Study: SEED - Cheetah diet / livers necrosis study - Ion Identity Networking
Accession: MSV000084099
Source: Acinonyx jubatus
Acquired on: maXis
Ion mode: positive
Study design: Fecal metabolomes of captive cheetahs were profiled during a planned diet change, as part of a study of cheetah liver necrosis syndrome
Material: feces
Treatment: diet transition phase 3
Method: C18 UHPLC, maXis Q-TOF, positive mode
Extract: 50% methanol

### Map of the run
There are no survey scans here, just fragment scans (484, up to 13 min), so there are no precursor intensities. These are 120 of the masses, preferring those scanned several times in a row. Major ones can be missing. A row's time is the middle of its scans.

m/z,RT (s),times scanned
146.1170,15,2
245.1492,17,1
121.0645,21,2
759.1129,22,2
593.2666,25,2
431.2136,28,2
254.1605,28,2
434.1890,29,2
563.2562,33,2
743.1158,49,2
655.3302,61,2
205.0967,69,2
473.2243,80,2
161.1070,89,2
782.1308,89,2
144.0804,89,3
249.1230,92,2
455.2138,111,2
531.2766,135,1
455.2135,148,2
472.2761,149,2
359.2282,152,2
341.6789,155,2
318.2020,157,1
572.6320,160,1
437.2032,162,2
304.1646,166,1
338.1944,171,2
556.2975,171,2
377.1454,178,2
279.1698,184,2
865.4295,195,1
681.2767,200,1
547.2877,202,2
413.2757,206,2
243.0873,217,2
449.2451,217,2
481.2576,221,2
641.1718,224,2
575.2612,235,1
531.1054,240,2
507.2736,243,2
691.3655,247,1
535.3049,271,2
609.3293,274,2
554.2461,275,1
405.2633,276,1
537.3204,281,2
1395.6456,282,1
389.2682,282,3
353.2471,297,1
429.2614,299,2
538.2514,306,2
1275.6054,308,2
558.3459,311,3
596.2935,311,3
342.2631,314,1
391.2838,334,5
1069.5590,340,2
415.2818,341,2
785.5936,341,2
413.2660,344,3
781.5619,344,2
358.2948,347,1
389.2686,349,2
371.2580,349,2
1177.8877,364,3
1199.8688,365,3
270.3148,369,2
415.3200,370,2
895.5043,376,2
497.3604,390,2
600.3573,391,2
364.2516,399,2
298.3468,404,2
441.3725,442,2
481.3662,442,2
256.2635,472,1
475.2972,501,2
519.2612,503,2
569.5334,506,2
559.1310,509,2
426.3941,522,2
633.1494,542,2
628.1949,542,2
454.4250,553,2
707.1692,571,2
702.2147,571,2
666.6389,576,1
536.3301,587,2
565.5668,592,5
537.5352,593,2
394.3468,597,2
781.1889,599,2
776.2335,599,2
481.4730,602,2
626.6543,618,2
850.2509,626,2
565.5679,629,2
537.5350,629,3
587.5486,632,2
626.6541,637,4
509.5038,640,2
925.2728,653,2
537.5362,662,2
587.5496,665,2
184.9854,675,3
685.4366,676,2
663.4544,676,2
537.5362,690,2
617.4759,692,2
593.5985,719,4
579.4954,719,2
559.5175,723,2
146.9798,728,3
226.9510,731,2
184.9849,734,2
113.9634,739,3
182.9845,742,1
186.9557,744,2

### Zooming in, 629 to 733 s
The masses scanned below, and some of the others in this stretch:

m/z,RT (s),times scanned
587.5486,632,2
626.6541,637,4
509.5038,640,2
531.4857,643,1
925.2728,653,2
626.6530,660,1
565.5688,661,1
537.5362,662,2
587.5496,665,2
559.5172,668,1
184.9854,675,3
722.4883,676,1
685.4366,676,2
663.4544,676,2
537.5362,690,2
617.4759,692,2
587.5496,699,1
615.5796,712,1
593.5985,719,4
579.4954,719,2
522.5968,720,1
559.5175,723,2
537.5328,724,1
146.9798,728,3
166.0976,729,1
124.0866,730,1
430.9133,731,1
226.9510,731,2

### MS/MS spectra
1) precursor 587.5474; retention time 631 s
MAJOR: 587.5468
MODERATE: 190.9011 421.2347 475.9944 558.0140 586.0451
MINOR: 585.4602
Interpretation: Ion formula C36H72N2NaO2+; adduct and structure open. Another ion of the same compound would help confirm this.

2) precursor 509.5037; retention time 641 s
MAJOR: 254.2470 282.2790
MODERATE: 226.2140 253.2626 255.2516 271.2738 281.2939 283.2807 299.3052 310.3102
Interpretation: Tentatively N-[2-(tetradecanoylamino)ethyl]hexadecanamide, CCCCCCCCCCCCCCCC(=O)NCCNC(=O)CCCCCCCCCCCCC or a related isomer (C32H64N2O2, [M+H]+). Estimated probability 0.50.
Peak assignments: m/z 310.3102 C20H40NO+ (loss of C12H25NO); m/z 299.3052 C18H39N2O+; m/z 282.2790 C18H36NO+; m/z 281.2939 C18H37N2+; m/z 271.2738 C16H35N2O+; m/z 254.2470 C16H32NO+; m/z 253.2626 C16H33N2+

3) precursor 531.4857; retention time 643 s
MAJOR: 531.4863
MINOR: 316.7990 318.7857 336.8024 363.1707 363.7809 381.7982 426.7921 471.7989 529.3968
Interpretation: Appears at about the same time as scan 2, and the two masses fit one molecule, C32H64N2O2, as [M+H]+ there and [M+Na]+ here. The ion is then C32H64N2NaO2+.

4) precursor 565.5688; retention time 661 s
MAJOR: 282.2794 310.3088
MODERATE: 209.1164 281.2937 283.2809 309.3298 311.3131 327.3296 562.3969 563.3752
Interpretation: Best ion formula, uncertain: C36H73N2O2+. This spectrum alone may not be enough to confirm it. Estimated probability 0.74.
Chance of each structure for C36H72N2O2 [M+H]+: 10% N-[2-(hexadecanoylamino)ethyl]octadecanamide, CCCCCCCCCCCCCCCCCC(=O)NCCNC(=O)CCCCCCCCCCCCCCC; 4% CCCCCCCCCCCCCCCC(=O)NCCN(CC)C(=O)CCCCCCCCCCCCCCC (in silico); 86% other
Peak assignments: m/z 310.3088 C20H40NO+; m/z 282.2794 C18H36NO+; m/z 281.2937 C18H37N2+

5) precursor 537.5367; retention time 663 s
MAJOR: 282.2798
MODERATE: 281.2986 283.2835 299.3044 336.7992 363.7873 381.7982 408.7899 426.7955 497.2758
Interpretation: Tentatively N-[2-(hexadecanoylamino)ethyl]hexadecanamide, CCCCCCCCCCCCCCCC(=O)NCCNC(=O)CCCCCCCCCCCCCCC or a related isomer (C34H68N2O2, [M+H]+). Estimated probability 0.65. Likely class: Fatty Acyls.
Peak assignments: m/z 299.3044 C18H39N2O+; m/z 282.2798 C18H36NO+

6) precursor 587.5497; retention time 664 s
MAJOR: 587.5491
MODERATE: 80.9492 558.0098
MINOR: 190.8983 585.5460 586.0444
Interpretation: Likely inorganic or metal-containing ion. A better scan would help confirm this. Estimated probability 0.78.

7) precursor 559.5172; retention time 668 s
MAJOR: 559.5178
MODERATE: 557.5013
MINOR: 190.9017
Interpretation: Likely inorganic or metal-containing ion. A better scan would help confirm this. Estimated probability 0.78.

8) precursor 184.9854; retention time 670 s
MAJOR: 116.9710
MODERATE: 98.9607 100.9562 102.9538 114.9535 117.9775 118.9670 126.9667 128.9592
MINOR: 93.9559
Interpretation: Likely inorganic or metal-containing ion. Estimated probability 0.80.

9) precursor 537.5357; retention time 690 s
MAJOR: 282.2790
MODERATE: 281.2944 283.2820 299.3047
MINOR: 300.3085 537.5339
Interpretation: Tentatively N-[2-(hexadecanoylamino)ethyl]hexadecanamide, CCCCCCCCCCCCCCCC(=O)NCCNC(=O)CCCCCCCCCCCCCCC or a related isomer (C34H68N2O2, [M+H]+). Estimated probability 0.68.
Peak assignments: m/z 537.5339 C34H69N2O2+ (precursor); m/z 299.3047 C18H39N2O+; m/z 282.2790 C18H36NO+; m/z 281.2944 C18H37N2+

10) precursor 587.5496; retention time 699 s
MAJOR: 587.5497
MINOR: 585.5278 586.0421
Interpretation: Likely inorganic or metal-containing ion. A better scan would help confirm this. Estimated probability 0.78.

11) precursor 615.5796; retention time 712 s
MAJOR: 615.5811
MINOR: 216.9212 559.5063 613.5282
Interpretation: Likely inorganic or metal-containing ion. A better scan would help confirm this. Estimated probability 0.78.

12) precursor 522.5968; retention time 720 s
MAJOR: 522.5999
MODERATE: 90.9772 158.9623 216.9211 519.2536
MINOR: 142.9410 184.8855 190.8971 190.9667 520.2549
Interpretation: Likely inorganic or metal-containing ion. Estimated probability 0.80.

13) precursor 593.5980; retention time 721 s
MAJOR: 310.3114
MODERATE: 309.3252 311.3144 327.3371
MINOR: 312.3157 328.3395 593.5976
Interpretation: Best ion formula, uncertain: C38H77N2O2+. This spectrum alone may not be enough to confirm it.

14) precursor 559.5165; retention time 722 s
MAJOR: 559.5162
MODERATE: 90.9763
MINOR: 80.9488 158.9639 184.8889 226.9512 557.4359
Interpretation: Likely inorganic or metal-containing ion. Estimated probability 0.80.

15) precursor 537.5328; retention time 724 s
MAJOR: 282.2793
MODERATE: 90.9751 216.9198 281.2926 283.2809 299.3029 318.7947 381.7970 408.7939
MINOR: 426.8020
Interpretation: Ion formula C34H69N2O2+; adduct and structure open. A better scan would help confirm this.

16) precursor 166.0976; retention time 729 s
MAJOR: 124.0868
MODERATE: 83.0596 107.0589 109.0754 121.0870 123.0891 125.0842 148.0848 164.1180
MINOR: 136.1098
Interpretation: C8H12N3O+; most likely C8H11N3O as [M+H]+. No structure assigned. A better scan would help confirm this. Estimated probability 0.82.
Peak assignments: m/z 124.0868 C6H10N3+ (loss of C2H2O); m/z 109.0754 C6H9N2+ (loss of C2H3NO); m/z 83.0596 C4H7N2+ (loss of C4H5NO)

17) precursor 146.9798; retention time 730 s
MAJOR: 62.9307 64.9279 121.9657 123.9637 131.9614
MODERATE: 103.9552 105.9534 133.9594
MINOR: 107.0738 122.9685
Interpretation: Likely inorganic or metal-containing ion. Estimated probability 0.80.

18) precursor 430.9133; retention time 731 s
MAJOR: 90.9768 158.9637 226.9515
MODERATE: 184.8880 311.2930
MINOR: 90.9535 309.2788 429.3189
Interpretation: Likely salt cluster ion. Estimated probability 0.84.

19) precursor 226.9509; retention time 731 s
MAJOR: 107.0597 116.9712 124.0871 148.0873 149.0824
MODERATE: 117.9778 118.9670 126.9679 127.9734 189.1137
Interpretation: Likely salt cluster ion. A better scan would help confirm this. Estimated probability 0.78.

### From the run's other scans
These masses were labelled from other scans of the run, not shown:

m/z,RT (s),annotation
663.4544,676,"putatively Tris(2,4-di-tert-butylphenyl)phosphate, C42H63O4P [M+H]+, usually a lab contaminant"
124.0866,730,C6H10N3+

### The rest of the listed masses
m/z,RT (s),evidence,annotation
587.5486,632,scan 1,probably C36H72N2NaO2+
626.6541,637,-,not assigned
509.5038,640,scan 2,"tentatively N-[2-(tetradecanoylamino)ethyl]hexadecanamide or an isomer, C32H64N2O2 [M+H]+, usually a lab contaminant"
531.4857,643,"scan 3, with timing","probably [M+Na]+ of the molecule that gives 509.5038 (C32H64N2O2), usually a lab contaminant"
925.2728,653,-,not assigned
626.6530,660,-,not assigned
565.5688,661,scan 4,tentatively C36H73N2O2+
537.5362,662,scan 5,"tentatively N-[2-(hexadecanoylamino)ethyl]hexadecanamide or an isomer, C34H68N2O2 [M+H]+, usually a lab contaminant"
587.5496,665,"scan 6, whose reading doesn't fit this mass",not assigned
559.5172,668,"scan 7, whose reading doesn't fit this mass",not assigned
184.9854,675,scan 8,probably an inorganic or metal-containing ion
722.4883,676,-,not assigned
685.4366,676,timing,"probably [M+Na]+ of the molecule that gives 663.4544 (putatively Tris(2,4-di-tert-butylphenyl)phosphate), usually a lab contaminant"
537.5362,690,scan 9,"tentatively N-[2-(hexadecanoylamino)ethyl]hexadecanamide or an isomer, C34H68N2O2 [M+H]+, usually a lab contaminant"
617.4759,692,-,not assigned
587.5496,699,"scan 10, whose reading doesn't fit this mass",not assigned
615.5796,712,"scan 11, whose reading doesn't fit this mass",not assigned
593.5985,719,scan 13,tentatively C38H77N2O2+
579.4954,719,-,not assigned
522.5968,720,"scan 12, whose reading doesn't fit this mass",not assigned
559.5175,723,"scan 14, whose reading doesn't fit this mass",not assigned
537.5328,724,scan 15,probably C34H69N2O2+
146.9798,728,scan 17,probably an inorganic or metal-containing ion
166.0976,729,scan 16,probably C8H11N3O [M+H]+
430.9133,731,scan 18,probably a salt cluster ion
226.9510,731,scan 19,probably a salt cluster ion

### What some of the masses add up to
- At 640 s, 2 masses probably come from one molecule, tentatively N-[2-(tetradecanoylamino)ethyl]hexadecanamide or an isomer (C32H64N2O2), usually a lab contaminant: 509.5038 [M+H]+ and 531.4857 [M+Na]+.
- At 676 s, 2 masses probably come from one molecule, putatively Tris(2,4-di-tert-butylphenyl)phosphate (C42H63O4P), usually a lab contaminant: 663.4544 [M+H]+ and 685.4366 [M+Na]+.